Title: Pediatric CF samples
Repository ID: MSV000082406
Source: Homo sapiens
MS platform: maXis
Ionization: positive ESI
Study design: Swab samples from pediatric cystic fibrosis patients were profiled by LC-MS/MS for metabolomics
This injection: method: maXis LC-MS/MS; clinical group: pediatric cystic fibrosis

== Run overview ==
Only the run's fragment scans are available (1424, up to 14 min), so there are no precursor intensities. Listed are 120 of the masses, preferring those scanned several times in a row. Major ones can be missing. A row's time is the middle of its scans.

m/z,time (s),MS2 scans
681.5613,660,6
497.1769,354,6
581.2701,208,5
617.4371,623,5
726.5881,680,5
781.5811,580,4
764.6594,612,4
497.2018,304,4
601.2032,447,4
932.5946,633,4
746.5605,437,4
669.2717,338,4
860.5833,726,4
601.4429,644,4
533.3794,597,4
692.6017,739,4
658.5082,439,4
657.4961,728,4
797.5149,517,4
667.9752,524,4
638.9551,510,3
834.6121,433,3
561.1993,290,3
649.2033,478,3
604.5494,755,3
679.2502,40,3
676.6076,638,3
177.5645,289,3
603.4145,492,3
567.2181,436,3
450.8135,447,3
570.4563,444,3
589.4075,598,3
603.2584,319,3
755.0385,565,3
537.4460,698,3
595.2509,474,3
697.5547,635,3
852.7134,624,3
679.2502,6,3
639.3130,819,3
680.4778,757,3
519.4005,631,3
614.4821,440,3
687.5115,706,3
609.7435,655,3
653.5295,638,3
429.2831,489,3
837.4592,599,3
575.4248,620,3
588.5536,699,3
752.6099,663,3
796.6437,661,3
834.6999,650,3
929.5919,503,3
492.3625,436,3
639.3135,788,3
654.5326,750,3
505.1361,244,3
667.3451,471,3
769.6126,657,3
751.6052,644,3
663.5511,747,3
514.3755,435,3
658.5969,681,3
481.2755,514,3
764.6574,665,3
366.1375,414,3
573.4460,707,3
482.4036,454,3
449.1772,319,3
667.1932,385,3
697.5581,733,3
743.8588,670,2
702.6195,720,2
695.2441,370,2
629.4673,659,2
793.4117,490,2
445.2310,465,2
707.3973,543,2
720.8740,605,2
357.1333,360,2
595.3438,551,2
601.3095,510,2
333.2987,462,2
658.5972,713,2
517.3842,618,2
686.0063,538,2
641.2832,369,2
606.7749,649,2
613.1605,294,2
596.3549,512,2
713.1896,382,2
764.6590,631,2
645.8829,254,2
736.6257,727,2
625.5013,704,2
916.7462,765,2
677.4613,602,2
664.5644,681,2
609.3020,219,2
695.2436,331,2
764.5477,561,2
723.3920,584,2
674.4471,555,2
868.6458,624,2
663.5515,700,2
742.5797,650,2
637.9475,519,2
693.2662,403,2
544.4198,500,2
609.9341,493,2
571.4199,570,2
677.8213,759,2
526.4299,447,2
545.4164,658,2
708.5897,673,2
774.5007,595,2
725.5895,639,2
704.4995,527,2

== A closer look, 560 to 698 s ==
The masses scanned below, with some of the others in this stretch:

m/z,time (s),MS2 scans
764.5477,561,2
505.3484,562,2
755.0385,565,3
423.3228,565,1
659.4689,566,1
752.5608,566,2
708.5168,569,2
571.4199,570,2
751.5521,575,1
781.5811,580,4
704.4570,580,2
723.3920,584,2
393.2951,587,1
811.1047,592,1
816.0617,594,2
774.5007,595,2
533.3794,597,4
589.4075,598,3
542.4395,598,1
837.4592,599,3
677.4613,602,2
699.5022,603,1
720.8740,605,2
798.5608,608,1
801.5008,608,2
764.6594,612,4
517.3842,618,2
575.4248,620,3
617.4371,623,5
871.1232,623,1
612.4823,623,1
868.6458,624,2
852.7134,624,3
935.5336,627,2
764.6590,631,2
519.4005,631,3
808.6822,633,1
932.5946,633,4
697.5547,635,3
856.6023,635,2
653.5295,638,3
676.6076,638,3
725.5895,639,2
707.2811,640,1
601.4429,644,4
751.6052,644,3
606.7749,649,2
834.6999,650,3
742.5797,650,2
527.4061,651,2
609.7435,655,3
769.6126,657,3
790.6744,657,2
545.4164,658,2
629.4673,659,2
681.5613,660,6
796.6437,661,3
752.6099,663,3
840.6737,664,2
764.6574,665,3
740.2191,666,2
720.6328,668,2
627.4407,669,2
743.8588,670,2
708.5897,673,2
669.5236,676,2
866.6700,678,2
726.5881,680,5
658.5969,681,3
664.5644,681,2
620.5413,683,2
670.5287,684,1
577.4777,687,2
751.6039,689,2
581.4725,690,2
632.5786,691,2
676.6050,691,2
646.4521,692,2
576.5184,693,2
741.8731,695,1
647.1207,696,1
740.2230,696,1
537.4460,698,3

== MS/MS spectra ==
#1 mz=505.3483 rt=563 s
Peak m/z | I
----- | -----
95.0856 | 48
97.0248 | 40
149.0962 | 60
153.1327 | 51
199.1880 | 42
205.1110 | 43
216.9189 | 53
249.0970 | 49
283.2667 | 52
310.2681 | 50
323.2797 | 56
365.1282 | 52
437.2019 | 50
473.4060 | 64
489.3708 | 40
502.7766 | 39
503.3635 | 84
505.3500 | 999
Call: Best ion formula, uncertain: C28H50NaO6+. This scan alone may not settle the call.

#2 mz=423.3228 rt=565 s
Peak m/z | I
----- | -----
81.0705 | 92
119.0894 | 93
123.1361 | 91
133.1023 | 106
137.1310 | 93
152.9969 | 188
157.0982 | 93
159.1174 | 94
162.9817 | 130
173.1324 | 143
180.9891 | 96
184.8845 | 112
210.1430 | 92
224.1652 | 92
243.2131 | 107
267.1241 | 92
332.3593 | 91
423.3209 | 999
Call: Best ion formula, uncertain: C27H44NaO2+. Another ion of the same compound would help confirm this.

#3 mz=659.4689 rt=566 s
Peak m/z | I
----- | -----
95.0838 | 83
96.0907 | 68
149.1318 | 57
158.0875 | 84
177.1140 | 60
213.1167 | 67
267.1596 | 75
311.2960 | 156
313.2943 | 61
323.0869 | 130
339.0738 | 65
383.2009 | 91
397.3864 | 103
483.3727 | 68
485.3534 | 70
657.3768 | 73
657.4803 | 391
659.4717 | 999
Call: Best ion formula, uncertain: C34H68NaO10+. Another ion of the same compound would help confirm this.

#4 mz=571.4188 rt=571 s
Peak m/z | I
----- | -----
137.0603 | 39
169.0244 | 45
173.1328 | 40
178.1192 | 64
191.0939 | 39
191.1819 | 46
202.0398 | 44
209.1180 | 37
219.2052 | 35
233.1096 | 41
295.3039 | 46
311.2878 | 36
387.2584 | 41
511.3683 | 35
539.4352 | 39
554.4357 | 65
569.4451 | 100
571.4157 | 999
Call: By mass alone: 173.1328 C13H17+.

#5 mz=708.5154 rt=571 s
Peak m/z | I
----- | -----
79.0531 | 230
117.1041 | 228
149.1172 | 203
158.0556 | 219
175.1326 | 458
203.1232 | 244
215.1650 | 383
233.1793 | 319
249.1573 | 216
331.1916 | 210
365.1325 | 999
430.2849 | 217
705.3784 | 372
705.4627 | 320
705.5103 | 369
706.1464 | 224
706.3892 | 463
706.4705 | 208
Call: Best ion formula, uncertain: C37H75NO9P+. This scan alone may not settle the call.

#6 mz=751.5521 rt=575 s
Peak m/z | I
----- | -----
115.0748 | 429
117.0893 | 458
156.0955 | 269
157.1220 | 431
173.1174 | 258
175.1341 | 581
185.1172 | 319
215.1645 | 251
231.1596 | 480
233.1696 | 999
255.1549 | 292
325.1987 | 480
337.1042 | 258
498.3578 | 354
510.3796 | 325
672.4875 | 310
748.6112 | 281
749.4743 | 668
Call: By mass alone: 173.1174 C9H17O3+, 157.1220 C9H17O2+.

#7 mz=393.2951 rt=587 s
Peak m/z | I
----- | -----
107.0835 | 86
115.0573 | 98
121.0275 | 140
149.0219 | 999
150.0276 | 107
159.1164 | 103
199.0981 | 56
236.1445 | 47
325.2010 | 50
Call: Best ion formula, uncertain: C22H42NaO4+. This scan alone may not settle the call.

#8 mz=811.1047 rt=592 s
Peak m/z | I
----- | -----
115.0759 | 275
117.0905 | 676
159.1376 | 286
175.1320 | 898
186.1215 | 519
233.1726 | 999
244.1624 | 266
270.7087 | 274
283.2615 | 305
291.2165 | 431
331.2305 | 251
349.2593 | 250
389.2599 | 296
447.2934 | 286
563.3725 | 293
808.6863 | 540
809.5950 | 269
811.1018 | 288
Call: By mass alone: 159.1376 C9H19O2+, 115.0759 C6H11O2+.

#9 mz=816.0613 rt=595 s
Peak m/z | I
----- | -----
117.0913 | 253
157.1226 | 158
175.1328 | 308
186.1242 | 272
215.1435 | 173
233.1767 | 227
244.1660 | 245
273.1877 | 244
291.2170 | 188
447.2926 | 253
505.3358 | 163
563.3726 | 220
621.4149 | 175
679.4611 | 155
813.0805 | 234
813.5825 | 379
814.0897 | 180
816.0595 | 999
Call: By mass alone: 157.1226 C9H17O2+, 117.0913 C6H13O2+.

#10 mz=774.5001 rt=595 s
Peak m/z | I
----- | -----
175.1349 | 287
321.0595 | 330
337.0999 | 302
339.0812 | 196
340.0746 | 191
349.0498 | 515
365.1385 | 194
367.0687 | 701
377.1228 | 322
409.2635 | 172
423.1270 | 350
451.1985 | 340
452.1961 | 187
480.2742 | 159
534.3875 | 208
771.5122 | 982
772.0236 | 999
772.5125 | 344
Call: No annotation.

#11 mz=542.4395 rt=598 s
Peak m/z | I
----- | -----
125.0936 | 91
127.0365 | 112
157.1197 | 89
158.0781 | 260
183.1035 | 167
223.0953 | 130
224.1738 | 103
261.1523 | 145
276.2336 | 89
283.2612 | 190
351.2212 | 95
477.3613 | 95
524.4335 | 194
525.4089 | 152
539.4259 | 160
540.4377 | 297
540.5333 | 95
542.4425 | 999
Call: No confident match or formula.

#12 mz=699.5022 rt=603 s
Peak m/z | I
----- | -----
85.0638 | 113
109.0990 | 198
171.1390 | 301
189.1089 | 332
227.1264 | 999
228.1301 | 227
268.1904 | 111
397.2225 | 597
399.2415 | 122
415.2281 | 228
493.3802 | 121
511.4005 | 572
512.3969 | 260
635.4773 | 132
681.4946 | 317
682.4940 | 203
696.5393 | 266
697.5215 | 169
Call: Best ion formula, uncertain: C39H71O10+. Another ion of the same compound would help confirm this.

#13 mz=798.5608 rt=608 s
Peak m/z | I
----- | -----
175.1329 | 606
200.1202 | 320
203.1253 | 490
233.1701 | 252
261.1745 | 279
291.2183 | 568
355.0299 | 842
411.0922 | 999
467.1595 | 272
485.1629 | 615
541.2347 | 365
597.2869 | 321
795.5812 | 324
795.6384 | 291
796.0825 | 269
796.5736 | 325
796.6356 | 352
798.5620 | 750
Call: No annotation.

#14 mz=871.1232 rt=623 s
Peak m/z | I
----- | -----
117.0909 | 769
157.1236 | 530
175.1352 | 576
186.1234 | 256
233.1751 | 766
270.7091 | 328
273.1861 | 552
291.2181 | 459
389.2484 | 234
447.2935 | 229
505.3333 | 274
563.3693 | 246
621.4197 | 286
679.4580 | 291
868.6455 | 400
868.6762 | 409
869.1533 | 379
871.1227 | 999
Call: By mass alone: 117.0909 C6H13O2+.

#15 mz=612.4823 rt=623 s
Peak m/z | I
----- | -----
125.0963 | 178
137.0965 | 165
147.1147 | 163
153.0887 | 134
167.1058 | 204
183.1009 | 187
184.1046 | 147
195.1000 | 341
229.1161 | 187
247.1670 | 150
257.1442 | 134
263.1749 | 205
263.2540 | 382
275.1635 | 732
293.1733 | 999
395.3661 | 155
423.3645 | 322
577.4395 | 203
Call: By mass alone: 137.0965 C9H13O+, 125.0963 C8H13O+.

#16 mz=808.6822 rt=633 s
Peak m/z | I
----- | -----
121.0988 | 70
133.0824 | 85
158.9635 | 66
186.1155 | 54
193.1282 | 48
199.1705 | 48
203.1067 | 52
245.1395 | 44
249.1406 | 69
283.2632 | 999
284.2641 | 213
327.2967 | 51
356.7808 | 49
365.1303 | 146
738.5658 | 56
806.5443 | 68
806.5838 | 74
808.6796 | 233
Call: Tentatively CCCCCCCCCCCCCCCC(=O)OCCOCCOCCOCCOCCOCCOCCOCCOCCCCCCCCCCCCC or a related isomer (C45H90O10, [M+NH4]+). This scan alone may not settle the call. (p = 0.70).
Fragment ions: 203.1067 C13H15O2+; 283.2632 C18H35O2+; 808.6796 C45H94NO10+ precursor

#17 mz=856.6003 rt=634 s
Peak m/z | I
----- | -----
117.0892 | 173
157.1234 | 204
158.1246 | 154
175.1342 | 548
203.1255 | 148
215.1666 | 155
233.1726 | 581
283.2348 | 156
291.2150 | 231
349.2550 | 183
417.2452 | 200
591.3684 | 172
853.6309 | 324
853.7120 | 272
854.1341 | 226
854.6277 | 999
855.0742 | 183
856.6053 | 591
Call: Unknown.

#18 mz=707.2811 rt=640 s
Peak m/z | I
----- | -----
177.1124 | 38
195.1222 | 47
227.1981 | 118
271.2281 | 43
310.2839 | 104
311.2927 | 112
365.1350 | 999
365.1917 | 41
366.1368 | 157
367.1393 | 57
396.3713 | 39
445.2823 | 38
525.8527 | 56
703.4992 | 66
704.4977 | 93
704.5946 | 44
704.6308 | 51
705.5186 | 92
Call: Best ion formula, uncertain: C40H44NaO10+. (p = 0.64).
Fragment ions: 195.1222 C8H19O5+; 365.1350 C20H22NaO5+; 365.1917 C18H30NaO6+

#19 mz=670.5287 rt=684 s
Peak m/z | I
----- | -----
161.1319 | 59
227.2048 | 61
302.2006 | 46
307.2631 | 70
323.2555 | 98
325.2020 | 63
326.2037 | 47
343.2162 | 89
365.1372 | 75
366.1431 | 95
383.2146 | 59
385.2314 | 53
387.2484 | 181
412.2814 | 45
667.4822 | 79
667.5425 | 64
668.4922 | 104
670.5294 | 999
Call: By mass alone: 161.1319 C12H17+.

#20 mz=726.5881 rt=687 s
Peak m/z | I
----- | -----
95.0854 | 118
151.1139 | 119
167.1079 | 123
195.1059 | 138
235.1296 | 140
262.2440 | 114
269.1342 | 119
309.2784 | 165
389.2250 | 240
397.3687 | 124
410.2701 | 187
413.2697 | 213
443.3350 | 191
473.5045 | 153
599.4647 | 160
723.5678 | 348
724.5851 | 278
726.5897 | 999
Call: Best ion formula, uncertain: C42H80NO8+. This scan alone may not settle the call.

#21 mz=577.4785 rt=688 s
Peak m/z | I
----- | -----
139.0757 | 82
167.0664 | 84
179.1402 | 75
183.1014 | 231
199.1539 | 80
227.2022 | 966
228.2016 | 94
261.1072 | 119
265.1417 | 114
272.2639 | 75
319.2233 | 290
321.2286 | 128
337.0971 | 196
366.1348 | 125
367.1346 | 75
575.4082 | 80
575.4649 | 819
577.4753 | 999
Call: By mass alone: 139.0757 C8H11O2+.

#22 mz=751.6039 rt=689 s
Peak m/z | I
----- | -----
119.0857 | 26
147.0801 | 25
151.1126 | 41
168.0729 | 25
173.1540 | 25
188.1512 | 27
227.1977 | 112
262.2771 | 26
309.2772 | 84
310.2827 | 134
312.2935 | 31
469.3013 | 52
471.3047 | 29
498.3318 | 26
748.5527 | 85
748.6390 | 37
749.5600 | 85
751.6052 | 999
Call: By mass alone: 173.1540 C10H21O2+, 119.0857 C9H11+.

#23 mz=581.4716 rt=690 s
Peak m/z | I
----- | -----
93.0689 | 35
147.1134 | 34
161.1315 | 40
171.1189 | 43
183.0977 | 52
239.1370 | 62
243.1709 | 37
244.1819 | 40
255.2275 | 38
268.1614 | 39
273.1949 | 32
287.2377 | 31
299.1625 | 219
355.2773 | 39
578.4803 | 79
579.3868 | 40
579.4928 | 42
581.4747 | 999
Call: Best ion formula, uncertain: C33H66NaO6+. Another ion of the same compound would help confirm this.

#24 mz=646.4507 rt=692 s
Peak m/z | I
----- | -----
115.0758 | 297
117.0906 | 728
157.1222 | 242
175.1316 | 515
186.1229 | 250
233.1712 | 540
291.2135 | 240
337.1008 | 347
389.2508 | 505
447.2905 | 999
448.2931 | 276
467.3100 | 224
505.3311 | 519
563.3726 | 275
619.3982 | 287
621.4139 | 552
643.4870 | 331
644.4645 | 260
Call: By mass alone: 157.1222 C9H17O2+, 115.0758 C6H11O2+.

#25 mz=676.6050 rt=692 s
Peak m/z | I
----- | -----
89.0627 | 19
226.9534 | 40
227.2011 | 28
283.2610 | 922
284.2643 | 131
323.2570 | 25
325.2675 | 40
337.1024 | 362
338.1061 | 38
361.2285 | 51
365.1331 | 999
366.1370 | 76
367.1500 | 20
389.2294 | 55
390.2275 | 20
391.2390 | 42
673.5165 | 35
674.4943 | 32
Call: Best ion formula, uncertain: C39H82NO7+.

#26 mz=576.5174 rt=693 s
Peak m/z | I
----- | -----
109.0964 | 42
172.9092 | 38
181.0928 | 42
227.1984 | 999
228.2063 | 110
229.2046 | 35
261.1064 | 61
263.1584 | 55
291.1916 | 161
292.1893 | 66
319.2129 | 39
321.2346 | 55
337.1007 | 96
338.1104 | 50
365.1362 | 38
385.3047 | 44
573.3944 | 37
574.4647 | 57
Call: The ion is C33H70NO6+. This scan alone may not settle the call.

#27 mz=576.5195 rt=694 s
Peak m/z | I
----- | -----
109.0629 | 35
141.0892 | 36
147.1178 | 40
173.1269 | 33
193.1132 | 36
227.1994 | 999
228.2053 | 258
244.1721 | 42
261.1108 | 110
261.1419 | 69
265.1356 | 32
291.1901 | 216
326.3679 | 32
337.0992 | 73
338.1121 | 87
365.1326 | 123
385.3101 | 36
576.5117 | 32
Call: Ion C33H70NO6+, likely [M+NH4]+ of C33H66O6; structure open. (p = 0.90). Class: Fatty Acyls.
Structure candidates for C33H66O6 [M+NH4]+, most likely first: 2-[2-[2-(2-tridecoxyethoxy)ethoxy]ethoxy]ethyl dodecanoate, CCCCCCCCCCCCCOCCOCCOCCOCCOC(=O)CCCCCCCCCCC: 51%; none of these: 49%
Fragment ions: 227.1994 C14H27O2+; 576.5117 C33H70NO6+ precursor

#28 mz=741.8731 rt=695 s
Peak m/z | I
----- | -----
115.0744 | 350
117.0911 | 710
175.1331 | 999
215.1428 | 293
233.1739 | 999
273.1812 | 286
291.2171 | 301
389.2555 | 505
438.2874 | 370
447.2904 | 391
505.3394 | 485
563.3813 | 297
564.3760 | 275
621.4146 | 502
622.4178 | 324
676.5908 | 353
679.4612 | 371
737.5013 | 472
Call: By mass alone: 117.0911 C6H13O2+.

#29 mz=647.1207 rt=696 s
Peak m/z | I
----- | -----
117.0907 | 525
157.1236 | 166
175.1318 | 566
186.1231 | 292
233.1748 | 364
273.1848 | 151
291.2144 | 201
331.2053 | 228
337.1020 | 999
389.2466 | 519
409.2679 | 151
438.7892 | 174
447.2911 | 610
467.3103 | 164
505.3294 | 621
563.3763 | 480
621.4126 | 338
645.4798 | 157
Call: By mass alone: 117.0907 C6H13O2+.

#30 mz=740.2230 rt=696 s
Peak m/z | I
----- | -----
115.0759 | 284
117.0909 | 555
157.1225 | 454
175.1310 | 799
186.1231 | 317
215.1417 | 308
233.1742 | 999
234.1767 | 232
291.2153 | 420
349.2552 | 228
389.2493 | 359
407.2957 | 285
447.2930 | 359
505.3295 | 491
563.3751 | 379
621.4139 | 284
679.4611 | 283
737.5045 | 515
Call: By mass alone: 157.1225 C9H17O2+, 117.0909 C6H13O2+, 115.0759 C6H11O2+.

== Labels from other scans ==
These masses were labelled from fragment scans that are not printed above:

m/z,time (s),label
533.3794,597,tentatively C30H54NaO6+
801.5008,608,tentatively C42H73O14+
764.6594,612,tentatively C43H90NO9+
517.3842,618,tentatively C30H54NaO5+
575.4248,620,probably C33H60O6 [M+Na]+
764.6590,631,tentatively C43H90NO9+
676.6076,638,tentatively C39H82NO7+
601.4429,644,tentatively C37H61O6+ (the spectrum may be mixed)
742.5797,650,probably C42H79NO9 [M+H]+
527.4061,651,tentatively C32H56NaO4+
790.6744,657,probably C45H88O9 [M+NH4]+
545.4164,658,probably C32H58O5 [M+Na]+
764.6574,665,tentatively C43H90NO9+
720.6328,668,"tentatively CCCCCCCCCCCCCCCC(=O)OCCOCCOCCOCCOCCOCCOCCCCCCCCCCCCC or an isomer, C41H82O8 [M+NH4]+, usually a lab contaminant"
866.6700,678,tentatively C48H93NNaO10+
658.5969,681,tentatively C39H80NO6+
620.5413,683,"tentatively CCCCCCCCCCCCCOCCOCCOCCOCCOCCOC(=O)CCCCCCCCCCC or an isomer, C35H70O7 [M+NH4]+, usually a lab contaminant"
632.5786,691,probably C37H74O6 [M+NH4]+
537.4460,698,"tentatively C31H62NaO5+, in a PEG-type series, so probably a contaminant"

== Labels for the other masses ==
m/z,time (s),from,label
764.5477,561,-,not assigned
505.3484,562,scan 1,tentatively C28H50NaO6+
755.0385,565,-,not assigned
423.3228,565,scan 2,tentatively C27H44NaO2+
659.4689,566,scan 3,tentatively C34H68NaO10+
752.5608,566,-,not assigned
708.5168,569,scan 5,tentatively C37H75NO9P+
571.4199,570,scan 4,not assigned
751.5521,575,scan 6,not assigned
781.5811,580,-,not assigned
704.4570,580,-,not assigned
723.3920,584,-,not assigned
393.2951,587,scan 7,tentatively C22H42NaO4+
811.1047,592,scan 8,not assigned
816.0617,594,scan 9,not assigned
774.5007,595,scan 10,not assigned
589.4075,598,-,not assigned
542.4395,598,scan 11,not assigned
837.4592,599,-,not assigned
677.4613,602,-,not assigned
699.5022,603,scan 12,tentatively C39H71O10+
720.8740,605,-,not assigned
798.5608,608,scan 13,not assigned
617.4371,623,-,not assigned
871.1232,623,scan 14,not assigned
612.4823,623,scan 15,not assigned
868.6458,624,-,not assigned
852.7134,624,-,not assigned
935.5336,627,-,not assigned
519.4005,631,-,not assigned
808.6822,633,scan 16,"tentatively CCCCCCCCCCCCCCCC(=O)OCCOCCOCCOCCOCCOCCOCCOCCOCCCCCCCCCCCCC or an isomer, C45H90O10 [M+NH4]+, usually a lab contaminant"
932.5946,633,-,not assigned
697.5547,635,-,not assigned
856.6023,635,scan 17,not assigned
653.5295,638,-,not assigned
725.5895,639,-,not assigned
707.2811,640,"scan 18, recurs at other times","tentatively C40H44NaO10+ (perhaps background, or a peak's tail)"
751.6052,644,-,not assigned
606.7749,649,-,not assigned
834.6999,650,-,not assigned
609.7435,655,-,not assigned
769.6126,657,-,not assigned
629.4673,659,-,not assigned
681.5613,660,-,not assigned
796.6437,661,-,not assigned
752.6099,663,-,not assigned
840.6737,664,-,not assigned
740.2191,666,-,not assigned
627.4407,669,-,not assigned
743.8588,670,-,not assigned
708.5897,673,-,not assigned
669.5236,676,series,"probably a PEG-type polymer or detergent, one of a series 44.026 Da apart in neutral mass"
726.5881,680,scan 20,tentatively C42H80NO8+
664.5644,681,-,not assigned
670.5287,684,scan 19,not assigned
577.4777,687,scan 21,not assigned
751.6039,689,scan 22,not assigned
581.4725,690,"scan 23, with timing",probably [M+Na]+ of the molecule that gives 576.5184 (C33H66O6)
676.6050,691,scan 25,tentatively C39H82NO7+
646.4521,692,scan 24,not assigned
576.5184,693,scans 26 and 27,probably C33H66O6 [M+NH4]+
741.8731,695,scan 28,not assigned
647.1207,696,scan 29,not assigned
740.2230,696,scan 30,not assigned

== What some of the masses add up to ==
- At 693 s, 2 masses probably come from one molecule, C33H66O6: 576.5184 [M+NH4]+ and 581.4725 [M+Na]+.